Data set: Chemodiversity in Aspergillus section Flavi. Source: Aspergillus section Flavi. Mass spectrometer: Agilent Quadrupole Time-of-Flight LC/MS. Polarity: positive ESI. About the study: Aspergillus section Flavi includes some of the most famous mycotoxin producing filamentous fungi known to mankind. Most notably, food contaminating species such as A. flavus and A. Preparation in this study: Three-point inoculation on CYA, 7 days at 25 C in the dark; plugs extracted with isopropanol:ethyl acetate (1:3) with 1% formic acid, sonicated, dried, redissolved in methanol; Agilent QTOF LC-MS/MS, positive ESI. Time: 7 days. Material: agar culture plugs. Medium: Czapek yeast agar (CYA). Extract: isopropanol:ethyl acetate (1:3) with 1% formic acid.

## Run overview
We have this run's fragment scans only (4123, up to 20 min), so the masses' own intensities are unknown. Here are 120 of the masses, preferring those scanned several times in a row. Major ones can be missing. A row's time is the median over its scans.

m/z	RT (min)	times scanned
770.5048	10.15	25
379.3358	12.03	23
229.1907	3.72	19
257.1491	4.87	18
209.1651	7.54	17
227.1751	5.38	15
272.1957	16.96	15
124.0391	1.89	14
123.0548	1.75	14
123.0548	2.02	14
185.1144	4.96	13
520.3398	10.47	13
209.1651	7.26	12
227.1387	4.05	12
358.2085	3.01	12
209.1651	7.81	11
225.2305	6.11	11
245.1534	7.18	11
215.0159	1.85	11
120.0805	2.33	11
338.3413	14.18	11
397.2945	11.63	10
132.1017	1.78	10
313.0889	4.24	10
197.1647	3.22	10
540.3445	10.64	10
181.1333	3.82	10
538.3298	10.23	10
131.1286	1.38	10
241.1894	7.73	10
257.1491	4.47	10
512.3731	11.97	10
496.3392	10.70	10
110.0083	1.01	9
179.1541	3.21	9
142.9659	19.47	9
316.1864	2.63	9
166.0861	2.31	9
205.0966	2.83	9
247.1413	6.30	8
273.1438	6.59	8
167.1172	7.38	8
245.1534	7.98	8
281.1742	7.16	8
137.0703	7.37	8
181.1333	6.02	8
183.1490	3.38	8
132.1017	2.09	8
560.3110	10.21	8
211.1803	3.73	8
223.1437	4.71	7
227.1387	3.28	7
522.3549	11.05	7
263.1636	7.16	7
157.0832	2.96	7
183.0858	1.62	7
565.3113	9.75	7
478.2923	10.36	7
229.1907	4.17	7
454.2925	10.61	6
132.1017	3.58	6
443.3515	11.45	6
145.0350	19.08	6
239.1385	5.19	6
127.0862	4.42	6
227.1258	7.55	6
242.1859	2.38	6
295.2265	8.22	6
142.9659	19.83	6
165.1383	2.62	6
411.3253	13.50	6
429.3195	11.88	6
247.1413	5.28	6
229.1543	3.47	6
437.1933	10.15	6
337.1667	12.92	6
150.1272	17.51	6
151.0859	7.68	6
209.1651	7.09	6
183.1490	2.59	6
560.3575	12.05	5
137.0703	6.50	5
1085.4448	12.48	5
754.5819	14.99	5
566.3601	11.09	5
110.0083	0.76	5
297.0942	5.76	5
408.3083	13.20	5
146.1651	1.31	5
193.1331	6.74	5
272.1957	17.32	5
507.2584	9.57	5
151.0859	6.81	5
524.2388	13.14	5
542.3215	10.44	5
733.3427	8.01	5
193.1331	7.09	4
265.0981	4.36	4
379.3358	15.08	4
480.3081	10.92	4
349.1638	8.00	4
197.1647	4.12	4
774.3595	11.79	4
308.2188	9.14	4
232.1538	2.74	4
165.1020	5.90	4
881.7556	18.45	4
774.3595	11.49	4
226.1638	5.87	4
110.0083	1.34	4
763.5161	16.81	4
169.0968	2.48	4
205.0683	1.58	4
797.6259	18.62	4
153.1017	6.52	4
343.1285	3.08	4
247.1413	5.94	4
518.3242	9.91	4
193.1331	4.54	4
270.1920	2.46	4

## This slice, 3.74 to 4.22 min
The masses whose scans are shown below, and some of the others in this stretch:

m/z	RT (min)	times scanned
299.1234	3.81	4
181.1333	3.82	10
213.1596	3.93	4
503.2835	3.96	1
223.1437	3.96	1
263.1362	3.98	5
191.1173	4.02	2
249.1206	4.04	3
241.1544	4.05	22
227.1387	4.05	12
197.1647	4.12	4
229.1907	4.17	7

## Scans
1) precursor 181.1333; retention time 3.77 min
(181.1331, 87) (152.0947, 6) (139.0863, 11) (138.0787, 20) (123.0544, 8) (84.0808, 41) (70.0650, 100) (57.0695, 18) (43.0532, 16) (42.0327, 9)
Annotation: Likely formula C10H16N2O ([M+H]+, ion C10H17N2O+).
Peaks:
181.1331: C10H17N2O+ precursor
139.0863: C7H11N2O+ (C3H6 lost)
138.0787: C7H10N2O+•
123.0544: C6H7N2O+ (C4H10 lost)
84.0808: C5H10N+ (C5H7NO lost)
70.0650: C4H8N+ (C6H9NO lost)
57.0695: C4H9+ (C6H8N2O lost)
43.0532: C3H7+ (C7H10N2O lost)
42.0327: C2H4N+ (C8H13NO lost)
Ranked candidates for C10H16N2O [M+H]+:
0.34 2-butyl-4-propan-2-ylidene-1H-imidazol-5-one, CCCCC1=NC(=C(C)C)C(=O)N1
0.66 none of these

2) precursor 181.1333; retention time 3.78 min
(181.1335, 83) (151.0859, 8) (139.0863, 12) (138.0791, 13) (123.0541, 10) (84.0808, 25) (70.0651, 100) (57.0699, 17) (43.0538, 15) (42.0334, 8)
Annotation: Likely formula C10H16N2O ([M+H]+, ion C10H17N2O+).
Peaks:
181.1335: C10H17N2O+ precursor
151.0859: C8H11N2O+ (C2H6 lost)
139.0863: C7H11N2O+ (C3H6 lost)
138.0791: C7H10N2O+•
123.0541: C6H7N2O+ (C4H10 lost)
84.0808: C5H10N+ (C5H7NO lost)
70.0651: C4H8N+ (C6H9NO lost)
57.0699: C4H9+ (C6H8N2O lost)
43.0538: C3H7+ (C7H10N2O lost)
42.0334: C2H4N+ (C8H13NO lost)
Ranked candidates for C10H16N2O [M+H]+:
0.34 2-butyl-4-propan-2-ylidene-1H-imidazol-5-one, CCCCC1=NC(=C(C)C)C(=O)N1
0.66 none of these

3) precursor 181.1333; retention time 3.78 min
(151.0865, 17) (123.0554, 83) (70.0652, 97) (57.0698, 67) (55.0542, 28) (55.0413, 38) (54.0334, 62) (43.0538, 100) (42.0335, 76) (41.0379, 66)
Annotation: Likely formula C10H16N2O ([M+H]+, ion C10H17N2O+).
Peaks:
151.0865: C8H11N2O+ (C2H6 lost)
123.0554: C6H7N2O+ (C4H10 lost)
70.0652: C4H8N+ (C6H9NO lost)
57.0698: C4H9+ (C6H8N2O lost)
55.0542: C4H7+ (C6H10N2O lost)
54.0334: C3H4N+ (C7H13NO lost)
43.0538: C3H7+ (C7H10N2O lost)
42.0335: C2H4N+ (C8H13NO lost)
41.0379: C3H5+ (C7H12N2O lost)

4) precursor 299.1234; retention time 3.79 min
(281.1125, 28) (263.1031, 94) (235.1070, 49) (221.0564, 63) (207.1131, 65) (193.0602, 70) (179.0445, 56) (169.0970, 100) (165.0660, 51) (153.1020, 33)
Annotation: Ion formula probably C13H19N2O6+.
Peaks:
281.1125: C13H17N2O5+ (H2O lost)
263.1031: C13H15N2O4+ (2 H2O lost)
235.1070: C12H15N2O3+ (CH2O2 + H2O lost)
207.1131: C11H15N2O2+ (C2H4O4 lost)
193.0602: C9H9N2O3+ (C4H10O3 lost)
179.0445: C8H7N2O3+ (C5H12O3 lost)
169.0970: C8H13N2O2+ (C5H6O4 lost)
165.0660: C8H9N2O2+ (C5H10O4 lost)
153.1020: C8H13N2O+ (C5H6O5 lost)

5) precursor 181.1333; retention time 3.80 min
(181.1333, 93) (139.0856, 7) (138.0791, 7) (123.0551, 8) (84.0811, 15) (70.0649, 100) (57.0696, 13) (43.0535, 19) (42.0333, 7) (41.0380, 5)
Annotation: Ion formula C10H17N2O+; adduct and structure open.
Peaks:
181.1333: C10H17N2O+ precursor
139.0856: C7H11N2O+ (C3H6 lost)
123.0551: C6H7N2O+ (C4H10 lost)
84.0811: C5H10N+ (C5H7NO lost)
70.0649: C4H8N+ (C6H9NO lost)
57.0696: C4H9+ (C6H8N2O lost)
43.0535: C3H7+ (C7H10N2O lost)
42.0333: C2H4N+ (C8H13NO lost)
41.0380: C3H5+ (C7H12N2O lost)

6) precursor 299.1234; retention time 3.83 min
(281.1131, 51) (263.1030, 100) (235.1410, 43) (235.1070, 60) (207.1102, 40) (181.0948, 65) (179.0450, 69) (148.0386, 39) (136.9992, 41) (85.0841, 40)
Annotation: Likely formula C13H18N2O6 ([M+H]+, ion C13H19N2O6+).
Peaks:
281.1131: C13H17N2O5+ (H2O lost)
263.1030: C13H15N2O4+ (2 H2O lost)
235.1070: C12H15N2O3+ (CH2O2 + H2O lost)
179.0450: C8H7N2O3+ (C5H12O3 lost)
148.0386: C8H6NO2+ (C5H13NO4 lost)

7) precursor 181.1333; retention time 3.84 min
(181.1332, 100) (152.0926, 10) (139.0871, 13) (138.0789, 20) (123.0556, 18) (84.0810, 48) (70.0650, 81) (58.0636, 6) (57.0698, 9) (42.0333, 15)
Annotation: Likely formula C10H16N2O ([M+H]+, ion C10H17N2O+).
Peaks:
181.1332: C10H17N2O+ precursor
139.0871: C7H11N2O+ (C3H6 lost)
138.0789: C7H10N2O+•
123.0556: C6H7N2O+ (C4H10 lost)
84.0810: C5H10N+ (C5H7NO lost)
70.0650: C4H8N+ (C6H9NO lost)
57.0698: C4H9+ (C6H8N2O lost)
42.0333: C2H4N+ (C8H13NO lost)
Ranked candidates for C10H16N2O [M+H]+:
0.34 2-butyl-4-propan-2-ylidene-1H-imidazol-5-one, CCCCC1=NC(=C(C)C)C(=O)N1
0.66 none of these

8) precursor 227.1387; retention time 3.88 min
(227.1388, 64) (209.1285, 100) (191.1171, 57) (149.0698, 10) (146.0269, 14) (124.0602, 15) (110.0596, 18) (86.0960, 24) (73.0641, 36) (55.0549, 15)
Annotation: Ion formula C11H19N2O3+; adduct and structure open.
Peaks:
227.1388: C11H19N2O3+ precursor
209.1285: C11H17N2O2+ (H2O lost)
191.1171: C11H15N2O+ (2 H2O lost)
149.0698: C8H9N2O+
110.0596: C6H8NO+ (C5H11NO2 lost)
86.0960: C5H12N+ (C6H7NO3 lost)
73.0641: C4H9O+ (C7H10N2O2 lost)
55.0549: C4H7+ (C7H12N2O3 lost)

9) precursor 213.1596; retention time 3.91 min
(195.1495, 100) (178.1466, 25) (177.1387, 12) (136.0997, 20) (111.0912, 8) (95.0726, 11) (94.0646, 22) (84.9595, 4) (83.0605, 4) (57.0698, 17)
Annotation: Ion formula C11H21N2O2+; adduct and structure open.
Peaks:
195.1495: C11H19N2O+ (H2O lost)
178.1466: C11H18N2+•
177.1387: C11H17N2+ (2 H2O lost)
136.0997: C8H12N2+•
111.0912: C6H11N2+ (C5H10O2 lost)
94.0646: C6H8N+ (C5H13NO2 lost)
57.0698: C4H9+ (C7H12N2O2 lost)

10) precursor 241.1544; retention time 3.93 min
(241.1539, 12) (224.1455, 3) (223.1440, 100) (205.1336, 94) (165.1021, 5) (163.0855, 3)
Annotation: Likely formula C12H20N2O3 ([M+H]+, ion C12H21N2O3+). Likely class: Diazines.
Peaks:
241.1539: C12H21N2O3+ precursor
223.1440: C12H19N2O2+ (H2O lost)
205.1336: C12H17N2O+ (2 H2O lost)
165.1021: C9H13N2O+ (C3H8O2 lost)

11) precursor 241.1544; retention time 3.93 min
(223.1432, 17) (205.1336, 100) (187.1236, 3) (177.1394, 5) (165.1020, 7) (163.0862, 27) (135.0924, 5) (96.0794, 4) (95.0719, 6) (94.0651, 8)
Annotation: Likely formula C12H20N2O3 ([M+H]+, ion C12H21N2O3+). Likely class: Diazines.
Peaks:
223.1432: C12H19N2O2+ (H2O lost)
205.1336: C12H17N2O+ (2 H2O lost)
165.1020: C9H13N2O+ (C3H8O2 lost)
163.0862: C9H11N2O+
94.0651: C6H8N+ (C6H13NO3 lost)
Ranked candidates for C12H20N2O3 [M+H]+:
0.24 CCC(C)(O)c1cnc(CC(C)C)c(=O)n1O
0.03 CCC(C)(O)c1cnc(C(O)C(C)C)c(=O)[nH]1 (in silico)
0.73 none of these

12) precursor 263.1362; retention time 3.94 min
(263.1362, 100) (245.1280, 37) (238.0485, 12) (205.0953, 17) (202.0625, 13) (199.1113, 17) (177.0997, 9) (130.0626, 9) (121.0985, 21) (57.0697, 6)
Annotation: Ion formula probably C12H20N2NaO3+.

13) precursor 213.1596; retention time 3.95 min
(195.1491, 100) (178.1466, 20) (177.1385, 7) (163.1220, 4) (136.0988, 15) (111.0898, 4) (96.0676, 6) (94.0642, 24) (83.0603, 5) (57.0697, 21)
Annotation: Ion formula C11H21N2O2+; adduct and structure open.
Peaks:
195.1491: C11H19N2O+ (H2O lost)
178.1466: C11H18N2+•
177.1385: C11H17N2+ (2 H2O lost)
163.1220: C10H15N2+
136.0988: C8H12N2+•
94.0642: C6H8N+ (C5H13NO2 lost)
83.0603: C4H7N2+ (C7H14O2 lost)
57.0697: C4H9+ (C7H12N2O2 lost)

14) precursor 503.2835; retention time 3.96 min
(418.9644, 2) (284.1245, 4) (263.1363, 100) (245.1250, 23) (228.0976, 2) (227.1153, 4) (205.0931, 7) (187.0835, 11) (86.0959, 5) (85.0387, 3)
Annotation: Likely formula C12H20N2O3 ([2M+Na]+, ion C24H40N4NaO6+). Likely class: Diazines. This ion alone may not settle the call.
Peaks:
263.1363: C12H20N2NaO3+
205.0931: C6H13N4O4+
187.0835: C9H12N2NaO+
86.0959: C5H12N+

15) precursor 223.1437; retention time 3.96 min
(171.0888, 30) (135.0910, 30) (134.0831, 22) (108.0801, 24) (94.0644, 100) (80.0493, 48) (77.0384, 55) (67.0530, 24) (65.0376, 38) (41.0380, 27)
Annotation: Elutes with scan 14, and the two masses fit one molecule, C12H20N2O3, as [2M+Na]+ there and [M+H-H2O]+ here. That would make the ion C12H19N2O2+.
Peaks:
135.0910: C8H11N2+ (C4H8O2 lost)
134.0831: C8H10N2+•
108.0801: C7H10N+ (C5H9NO2 lost)
94.0644: C6H8N+ (C6H11NO2 lost)
80.0493: C5H6N+ (C7H13NO2 lost)
77.0384: C6H5+ (C6H14N2O2 lost)
65.0376: C5H5+ (C7H14N2O2 lost)
41.0380: C3H5+ (C9H14N2O2 lost)

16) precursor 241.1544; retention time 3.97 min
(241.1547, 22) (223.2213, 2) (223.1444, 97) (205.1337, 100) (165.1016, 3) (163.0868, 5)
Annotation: Likely formula C12H20N2O3 ([M+H]+, ion C12H21N2O3+). Likely class: Diazines.
Peaks:
241.1547: C12H21N2O3+ precursor
223.1444: C12H19N2O2+ (H2O lost)
205.1337: C12H17N2O+ (2 H2O lost)
163.0868: C9H11N2O+

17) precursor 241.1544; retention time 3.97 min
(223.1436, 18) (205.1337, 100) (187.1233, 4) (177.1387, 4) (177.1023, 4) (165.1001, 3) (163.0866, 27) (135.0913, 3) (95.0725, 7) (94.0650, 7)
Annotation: Likely formula C12H20N2O3 ([M+H]+, ion C12H21N2O3+).
Peaks:
223.1436: C12H19N2O2+ (H2O lost)
205.1337: C12H17N2O+ (2 H2O lost)
187.1233: C12H15N2+ (3 H2O lost)
177.1023: C10H13N2O+
163.0866: C9H11N2O+
94.0650: C6H8N+ (C6H13NO3 lost)
Ranked candidates for C12H20N2O3 [M+H]+:
0.24 CCC(C)(O)c1cnc(CC(C)C)c(=O)n1O
0.03 CCC(C)(O)c1cnc(C(O)C(C)C)c(=O)[nH]1 (in silico)
0.73 none of these

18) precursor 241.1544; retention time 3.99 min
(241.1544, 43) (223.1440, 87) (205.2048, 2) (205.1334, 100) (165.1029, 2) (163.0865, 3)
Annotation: Likely formula C12H20N2O3 ([M+H]+, ion C12H21N2O3+).
Peaks:
241.1544: C12H21N2O3+ precursor
223.1440: C12H19N2O2+ (H2O lost)
205.1334: C12H17N2O+ (2 H2O lost)

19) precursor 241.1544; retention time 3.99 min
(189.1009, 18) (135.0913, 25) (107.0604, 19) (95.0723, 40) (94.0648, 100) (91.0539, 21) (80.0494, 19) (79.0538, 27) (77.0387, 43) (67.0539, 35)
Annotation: Likely formula C12H20N2O3 ([M+H]+, ion C12H21N2O3+).
Peaks:
189.1009: C11H13N2O+
135.0913: C8H11N2+ (C4H10O3 lost)
107.0604: C6H7N2+ (C6H14O3 lost)
94.0648: C6H8N+ (C6H13NO3 lost)
91.0539: C7H7+ (C5H14N2O3 lost)
80.0494: C5H6N+ (C7H15NO3 lost)
79.0538: C6H7+ (C6H14N2O3 lost)
77.0387: C6H5+ (C6H16N2O3 lost)
67.0539: C5H7+ (C7H14N2O3 lost)

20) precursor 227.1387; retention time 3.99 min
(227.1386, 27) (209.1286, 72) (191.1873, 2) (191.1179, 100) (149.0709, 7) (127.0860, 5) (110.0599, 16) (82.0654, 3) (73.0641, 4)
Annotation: Likely formula C11H18N2O3 ([M+H]+, ion C11H19N2O3+). Likely class: Diazines.
Peaks:
227.1386: C11H19N2O3+ precursor
209.1286: C11H17N2O2+ (H2O lost)
191.1179: C11H15N2O+ (2 H2O lost)
149.0709: C8H9N2O+
127.0860: C6H11N2O+ (C5H8O2 lost)
110.0599: C6H8NO+ (C5H11NO2 lost)
73.0641: C4H9O+ (C7H10N2O2 lost)

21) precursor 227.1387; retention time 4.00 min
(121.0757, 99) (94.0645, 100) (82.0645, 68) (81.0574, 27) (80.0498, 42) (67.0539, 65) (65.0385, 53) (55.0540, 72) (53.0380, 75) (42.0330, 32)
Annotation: Likely formula C11H18N2O3 ([M+H]+, ion C11H19N2O3+).
Peaks:
121.0757: C7H9N2+ (C4H10O3 lost)
94.0645: C6H8N+ (C5H11NO3 lost)
82.0645: C5H8N+ (C6H11NO3 lost)
80.0498: C5H6N+ (C6H13NO3 lost)
67.0539: C5H7+ (C6H12N2O3 lost)
65.0385: C5H5+ (C6H14N2O3 lost)
55.0540: C4H7+ (C7H12N2O3 lost)
53.0380: C4H5+ (C7H14N2O3 lost)
42.0330: C2H4N+ (C9H15NO3 lost)

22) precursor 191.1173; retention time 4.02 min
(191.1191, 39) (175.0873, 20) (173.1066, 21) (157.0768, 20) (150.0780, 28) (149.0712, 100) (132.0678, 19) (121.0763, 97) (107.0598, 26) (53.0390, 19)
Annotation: Ion formula C11H15N2O+; adduct and structure open.
Peaks:
191.1191: C11H15N2O+ precursor
173.1066: C11H13N2+ (H2O lost)
150.0780: C8H10N2O+•
149.0712: C8H9N2O+ (C3H6 lost)
132.0678: C8H8N2+•
121.0763: C7H9N2+ (C4H6O lost)
107.0598: C6H7N2+ (C5H8O lost)
53.0390: C4H5+ (C7H10N2O lost)

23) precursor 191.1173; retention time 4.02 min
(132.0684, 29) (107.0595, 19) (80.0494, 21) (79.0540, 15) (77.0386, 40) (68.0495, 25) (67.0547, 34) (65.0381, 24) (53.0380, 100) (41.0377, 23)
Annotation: Likely formula C11H14N2O ([M+H]+, ion C11H15N2O+).
Peaks:
132.0684: C8H8N2+•
107.0595: C6H7N2+ (C5H8O lost)
80.0494: C5H6N+ (C6H9NO lost)
79.0540: C6H7+ (C5H8N2O lost)
77.0386: C6H5+ (C5H10N2O lost)
68.0495: C4H6N+ (C7H9NO lost)
67.0547: C5H7+ (C6H8N2O lost)
65.0381: C5H5+ (C6H10N2O lost)
53.0380: C4H5+ (C7H10N2O lost)
41.0377: C3H5+ (C8H10N2O lost)

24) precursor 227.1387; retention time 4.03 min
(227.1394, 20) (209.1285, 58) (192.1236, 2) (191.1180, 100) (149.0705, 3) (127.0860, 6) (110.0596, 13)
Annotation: Likely formula C11H18N2O3 ([M+H]+, ion C11H19N2O3+). Likely class: Diazines.
Peaks:
227.1394: C11H19N2O3+ precursor
209.1285: C11H17N2O2+ (H2O lost)
191.1180: C11H15N2O+ (2 H2O lost)
127.0860: C6H11N2O+ (C5H8O2 lost)
110.0596: C6H8NO+ (C5H11NO2 lost)

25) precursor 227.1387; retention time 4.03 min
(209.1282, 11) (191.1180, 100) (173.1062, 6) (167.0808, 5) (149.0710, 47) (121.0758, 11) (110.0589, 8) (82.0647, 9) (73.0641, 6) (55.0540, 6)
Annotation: Likely formula C11H18N2O3 ([M+H]+, ion C11H19N2O3+).
Peaks:
209.1282: C11H17N2O2+ (H2O lost)
191.1180: C11H15N2O+ (2 H2O lost)
173.1062: C11H13N2+ (3 H2O lost)
167.0808: C8H11N2O2+ (C3H8O lost)
149.0710: C8H9N2O+
121.0758: C7H9N2+ (C4H10O3 lost)
110.0589: C6H8NO+ (C5H11NO2 lost)
82.0647: C5H8N+ (C6H11NO3 lost)
73.0641: C4H9O+ (C7H10N2O2 lost)
55.0540: C4H7+ (C7H12N2O3 lost)

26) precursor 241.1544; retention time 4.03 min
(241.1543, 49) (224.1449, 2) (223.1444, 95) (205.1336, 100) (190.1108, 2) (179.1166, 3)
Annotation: Likely formula C12H20N2O3 ([M+H]+, ion C12H21N2O3+). Likely class: Diazines.
Peaks:
241.1543: C12H21N2O3+ precursor
223.1444: C12H19N2O2+ (H2O lost)
205.1336: C12H17N2O+ (2 H2O lost)

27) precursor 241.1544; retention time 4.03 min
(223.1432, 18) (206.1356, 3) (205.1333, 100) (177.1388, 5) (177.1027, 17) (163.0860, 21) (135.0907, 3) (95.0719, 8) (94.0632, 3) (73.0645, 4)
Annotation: Likely formula C12H20N2O3 ([M+H]+, ion C12H21N2O3+). Likely class: Diazines.
Peaks:
223.1432: C12H19N2O2+ (H2O lost)
205.1333: C12H17N2O+ (2 H2O lost)
177.1388: C11H17N2+ (CH2O2 + H2O lost)
177.1027: C10H13N2O+
163.0860: C9H11N2O+
73.0645: C4H9O+ (C8H12N2O2 lost)
Ranked candidates for C12H20N2O3 [M+H]+:
0.24 CCC(C)(O)c1cnc(CC(C)C)c(=O)n1O
0.03 CCC(C)(O)c1cnc(C(O)C(C)C)c(=O)[nH]1 (in silico)
0.73 none of these

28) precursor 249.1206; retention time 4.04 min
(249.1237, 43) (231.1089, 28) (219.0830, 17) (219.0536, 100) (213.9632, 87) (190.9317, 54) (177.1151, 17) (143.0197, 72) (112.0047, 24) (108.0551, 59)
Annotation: Comes out with scan 20, and the two masses fit one molecule, C11H18N2O3, as [M+H]+ there and [M+Na]+ here. That would make the ion C11H18N2NaO3+.

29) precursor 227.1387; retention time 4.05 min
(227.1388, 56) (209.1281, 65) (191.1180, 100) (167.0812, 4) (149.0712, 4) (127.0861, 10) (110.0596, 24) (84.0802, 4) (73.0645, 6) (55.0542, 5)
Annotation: Likely formula C11H18N2O3 ([M+H]+, ion C11H19N2O3+). Likely class: Diazines.
Peaks:
227.1388: C11H19N2O3+ precursor
209.1281: C11H17N2O2+ (H2O lost)
191.1180: C11H15N2O+ (2 H2O lost)
149.0712: C8H9N2O+
127.0861: C6H11N2O+ (C5H8O2 lost)
110.0596: C6H8NO+ (C5H11NO2 lost)
73.0645: C4H9O+ (C7H10N2O2 lost)
55.0542: C4H7+ (C7H12N2O3 lost)

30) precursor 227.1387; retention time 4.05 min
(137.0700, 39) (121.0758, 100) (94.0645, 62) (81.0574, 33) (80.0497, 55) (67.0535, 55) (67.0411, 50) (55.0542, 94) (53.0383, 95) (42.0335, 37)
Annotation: Likely formula C11H18N2O3 ([M+H]+, ion C11H19N2O3+).
Peaks:
137.0700: C7H9N2O+ (C4H10O2 lost)
121.0758: C7H9N2+ (C4H10O3 lost)
94.0645: C6H8N+ (C5H11NO3 lost)
80.0497: C5H6N+ (C6H13NO3 lost)
67.0535: C5H7+ (C6H12N2O3 lost)
55.0542: C4H7+ (C7H12N2O3 lost)
53.0383: C4H5+ (C7H14N2O3 lost)
42.0335: C2H4N+ (C9H15NO3 lost)

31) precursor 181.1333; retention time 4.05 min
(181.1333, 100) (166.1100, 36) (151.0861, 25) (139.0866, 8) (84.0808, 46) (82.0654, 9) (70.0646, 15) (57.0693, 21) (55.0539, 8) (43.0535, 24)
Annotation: Likely formula C10H16N2O ([M+H]+, ion C10H17N2O+).
Peaks:
181.1333: C10H17N2O+ precursor
166.1100: C9H14N2O+•
151.0861: C8H11N2O+ (C2H6 lost)
139.0866: C7H11N2O+ (C3H6 lost)
84.0808: C5H10N+ (C5H7NO lost)
82.0654: C5H8N+ (C5H9NO lost)
70.0646: C4H8N+ (C6H9NO lost)
57.0693: C4H9+ (C6H8N2O lost)
55.0539: C4H7+ (C6H10N2O lost)
43.0535: C3H7+ (C7H10N2O lost)

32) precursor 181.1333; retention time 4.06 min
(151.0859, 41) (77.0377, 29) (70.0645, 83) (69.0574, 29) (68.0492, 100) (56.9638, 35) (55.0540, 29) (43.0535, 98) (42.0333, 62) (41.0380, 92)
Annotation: Likely formula C10H16N2O ([M+H]+, ion C10H17N2O+).
Peaks:
151.0859: C8H11N2O+ (C2H6 lost)
77.0377: C6H5+ (C4H12N2O lost)
70.0645: C4H8N+ (C6H9NO lost)
68.0492: C4H6N+ (C6H11NO lost)
55.0540: C4H7+ (C6H10N2O lost)
43.0535: C3H7+ (C7H10N2O lost)
42.0333: C2H4N+ (C8H13NO lost)
41.0380: C3H5+ (C7H12N2O lost)

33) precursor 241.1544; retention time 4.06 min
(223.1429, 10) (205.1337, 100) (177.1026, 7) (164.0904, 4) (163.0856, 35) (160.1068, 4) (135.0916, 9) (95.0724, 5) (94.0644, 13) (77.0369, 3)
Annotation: Likely formula C12H20N2O3 ([M+H]+, ion C12H21N2O3+). Likely class: Diazines.
Peaks:
223.1429: C12H19N2O2+ (H2O lost)
205.1337: C12H17N2O+ (2 H2O lost)
177.1026: C10H13N2O+
163.0856: C9H11N2O+
135.0916: C8H11N2+ (C4H10O3 lost)
94.0644: C6H8N+ (C6H13NO3 lost)
Ranked candidates for C12H20N2O3 [M+H]+:
0.24 CCC(C)(O)c1cnc(CC(C)C)c(=O)n1O
0.03 CCC(C)(O)c1cnc(C(O)C(C)C)c(=O)[nH]1 (in silico)
0.73 none of these

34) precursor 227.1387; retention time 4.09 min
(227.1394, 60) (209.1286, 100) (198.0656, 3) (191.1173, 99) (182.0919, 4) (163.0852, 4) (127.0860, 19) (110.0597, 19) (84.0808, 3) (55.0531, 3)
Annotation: Likely formula C11H18N2O3 ([M+H]+, ion C11H19N2O3+).
Peaks:
227.1394: C11H19N2O3+ precursor
209.1286: C11H17N2O2+ (H2O lost)
191.1173: C11H15N2O+ (2 H2O lost)
163.0852: C9H11N2O+
127.0860: C6H11N2O+ (C5H8O2 lost)
110.0597: C6H8NO+ (C5H11NO2 lost)

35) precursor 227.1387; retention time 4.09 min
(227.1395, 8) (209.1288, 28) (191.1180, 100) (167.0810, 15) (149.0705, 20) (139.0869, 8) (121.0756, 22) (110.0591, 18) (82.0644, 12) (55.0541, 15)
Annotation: Likely formula C11H18N2O3 ([M+H]+, ion C11H19N2O3+). Likely class: Diazines.
Peaks:
227.1395: C11H19N2O3+ precursor
209.1288: C11H17N2O2+ (H2O lost)
191.1180: C11H15N2O+ (2 H2O lost)
167.0810: C8H11N2O2+ (C3H8O lost)
149.0705: C8H9N2O+
139.0869: C7H11N2O+ (C4H8O2 lost)
121.0756: C7H9N2+ (C4H10O3 lost)
110.0591: C6H8NO+ (C5H11NO2 lost)
82.0644: C5H8N+ (C6H11NO3 lost)
55.0541: C4H7+ (C7H12N2O3 lost)

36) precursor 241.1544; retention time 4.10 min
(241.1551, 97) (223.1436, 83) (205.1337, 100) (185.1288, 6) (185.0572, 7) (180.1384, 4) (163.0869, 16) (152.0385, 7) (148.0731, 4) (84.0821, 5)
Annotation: Likely formula C12H20N2O3 ([M+H]+, ion C12H21N2O3+). Likely class: Diazines.
Peaks:
241.1551: C12H21N2O3+ precursor
223.1436: C12H19N2O2+ (H2O lost)
205.1337: C12H17N2O+ (2 H2O lost)
185.1288: C9H17N2O2+ (C3H4O lost)
180.1384: C11H18NO+ (CH3NO2 lost)
163.0869: C9H11N2O+

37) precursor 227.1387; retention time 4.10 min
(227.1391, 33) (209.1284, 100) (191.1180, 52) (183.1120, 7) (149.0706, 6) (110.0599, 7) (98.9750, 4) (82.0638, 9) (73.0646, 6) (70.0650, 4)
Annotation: Likely formula C11H18N2O3 ([M+H]+, ion C11H19N2O3+). Likely class: Diazines.
Peaks:
227.1391: C11H19N2O3+ precursor
209.1284: C11H17N2O2+ (H2O lost)
191.1180: C11H15N2O+ (2 H2O lost)
183.1120: C9H15N2O2+ (C2H4O lost)
149.0706: C8H9N2O+
110.0599: C6H8NO+ (C5H11NO2 lost)
73.0646: C4H9O+ (C7H10N2O2 lost)

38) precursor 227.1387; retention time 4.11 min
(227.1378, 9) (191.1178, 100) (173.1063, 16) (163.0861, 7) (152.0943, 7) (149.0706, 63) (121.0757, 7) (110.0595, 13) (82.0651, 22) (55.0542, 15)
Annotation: Likely formula C11H18N2O3 ([M+H]+, ion C11H19N2O3+). Likely class: Diazines.
Peaks:
227.1378: C11H19N2O3+ precursor
191.1178: C11H15N2O+ (2 H2O lost)
173.1063: C11H13N2+ (3 H2O lost)
163.0861: C9H11N2O+
149.0706: C8H9N2O+
121.0757: C7H9N2+ (C4H10O3 lost)
110.0595: C6H8NO+ (C5H11NO2 lost)
82.0651: C5H8N+ (C6H11NO3 lost)
55.0542: C4H7+ (C7H12N2O3 lost)
Ranked candidates for C11H18N2O3 [M+H]+:
0.12 Mutaaspergillic acid, CC(C)Cc1ncc(C(C)(C)O)n(O)c1=O
0.04 CC(CO)Cc1ncc(C(C)C)n(O)c1=O (in silico)
0.03 CC(C)C(O)c1ncc(C(C)(C)O)[nH]c1=O (in silico)
0.81 none of these

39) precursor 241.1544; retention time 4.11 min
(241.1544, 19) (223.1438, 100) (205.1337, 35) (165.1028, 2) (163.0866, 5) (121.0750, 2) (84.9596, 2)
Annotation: Likely formula C12H20N2O3 ([M+H]+, ion C12H21N2O3+). Likely class: Diazines.
Peaks:
241.1544: C12H21N2O3+ precursor
223.1438: C12H19N2O2+ (H2O lost)
205.1337: C12H17N2O+ (2 H2O lost)
163.0866: C9H11N2O+

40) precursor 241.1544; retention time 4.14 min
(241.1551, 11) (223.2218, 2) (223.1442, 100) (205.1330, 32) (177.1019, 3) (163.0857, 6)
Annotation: Likely formula C12H20N2O3 ([M+H]+, ion C12H21N2O3+). Likely class: Diazines.
Peaks:
241.1551: C12H21N2O3+ precursor
223.1442: C12H19N2O2+ (H2O lost)
205.1330: C12H17N2O+ (2 H2O lost)
163.0857: C9H11N2O+

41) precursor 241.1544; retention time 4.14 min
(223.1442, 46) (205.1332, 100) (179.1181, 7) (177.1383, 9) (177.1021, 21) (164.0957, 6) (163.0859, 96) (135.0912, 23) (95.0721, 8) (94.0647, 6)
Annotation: Likely formula C12H20N2O3 ([M+H]+, ion C12H21N2O3+). Likely class: Diazines.
Peaks:
223.1442: C12H19N2O2+ (H2O lost)
205.1332: C12H17N2O+ (2 H2O lost)
179.1181: C10H15N2O+ (C2H6O2 lost)
177.1383: C11H17N2+ (CH2O2 + H2O lost)
177.1021: C10H13N2O+
163.0859: C9H11N2O+
135.0912: C8H11N2+ (C4H10O3 lost)
94.0647: C6H8N+ (C6H13NO3 lost)
Ranked candidates for C12H20N2O3 [M+H]+:
0.24 CCC(C)(O)c1cnc(CC(C)C)c(=O)n1O
0.03 CCC(C)(O)c1cnc(C(O)C(C)C)c(=O)[nH]1 (in silico)
0.73 none of these

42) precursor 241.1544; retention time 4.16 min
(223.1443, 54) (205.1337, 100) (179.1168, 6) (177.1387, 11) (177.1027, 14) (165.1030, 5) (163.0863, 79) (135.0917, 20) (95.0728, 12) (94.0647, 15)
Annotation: Likely formula C12H20N2O3 ([M+H]+, ion C12H21N2O3+).
Peaks:
223.1443: C12H19N2O2+ (H2O lost)
205.1337: C12H17N2O+ (2 H2O lost)
179.1168: C10H15N2O+ (C2H6O2 lost)
177.1387: C11H17N2+ (CH2O2 + H2O lost)
177.1027: C10H13N2O+
163.0863: C9H11N2O+
135.0917: C8H11N2+ (C4H10O3 lost)
94.0647: C6H8N+ (C6H13NO3 lost)
Ranked candidates for C12H20N2O3 [M+H]+:
0.24 CCC(C)(O)c1cnc(CC(C)C)c(=O)n1O
0.03 CCC(C)(O)c1cnc(C(O)C(C)C)c(=O)[nH]1 (in silico)
0.73 none of these

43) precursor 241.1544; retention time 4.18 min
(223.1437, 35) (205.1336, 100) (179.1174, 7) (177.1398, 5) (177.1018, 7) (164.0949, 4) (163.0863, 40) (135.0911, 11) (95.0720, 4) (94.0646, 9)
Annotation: Likely formula C12H20N2O3 ([M+H]+, ion C12H21N2O3+). Likely class: Diazines.
Peaks:
223.1437: C12H19N2O2+ (H2O lost)
205.1336: C12H17N2O+ (2 H2O lost)
179.1174: C10H15N2O+ (C2H6O2 lost)
177.1018: C10H13N2O+
163.0863: C9H11N2O+
135.0911: C8H11N2+ (C4H10O3 lost)
94.0646: C6H8N+ (C6H13NO3 lost)
Ranked candidates for C12H20N2O3 [M+H]+:
0.24 CCC(C)(O)c1cnc(CC(C)C)c(=O)n1O
0.03 CCC(C)(O)c1cnc(C(O)C(C)C)c(=O)[nH]1 (in silico)
0.73 none of these

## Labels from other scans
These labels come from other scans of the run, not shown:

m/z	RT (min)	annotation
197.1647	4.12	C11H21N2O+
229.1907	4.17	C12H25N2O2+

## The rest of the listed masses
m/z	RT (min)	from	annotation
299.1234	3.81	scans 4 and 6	probably C13H18N2O6 [M+H]+
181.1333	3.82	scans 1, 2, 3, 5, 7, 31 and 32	probably C10H16N2O [M+H]+
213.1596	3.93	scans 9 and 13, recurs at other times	C11H21N2O2+ (perhaps background, or a peak's tail)
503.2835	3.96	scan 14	probably C12H20N2O3 [2M+Na]+
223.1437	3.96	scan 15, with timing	probably [M+H-H2O]+ of the molecule that gives 503.2835 (C12H20N2O3)
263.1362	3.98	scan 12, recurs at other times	tentatively C12H20N2NaO3+ (perhaps background, or a peak's tail)
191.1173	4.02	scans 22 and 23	probably C11H14N2O [M+H]+
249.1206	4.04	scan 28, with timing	probably [M+Na]+ of the molecule that gives 227.1387 (C11H18N2O3)
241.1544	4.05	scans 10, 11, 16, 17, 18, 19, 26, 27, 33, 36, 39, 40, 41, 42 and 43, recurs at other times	probably C12H20N2O3 [M+H]+ (perhaps background, or a peak's tail)
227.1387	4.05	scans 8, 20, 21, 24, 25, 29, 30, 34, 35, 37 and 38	probably C11H18N2O3 [M+H]+

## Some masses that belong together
- At 3.96 min, 2 masses probably come from one molecule, C12H20N2O3: 503.2835 [2M+Na]+ and 223.1437 [M+H-H2O]+.
- At 4.05 min, 2 masses probably come from one molecule, C11H18N2O3: 227.1387 [M+H]+ and 249.1206 [M+Na]+.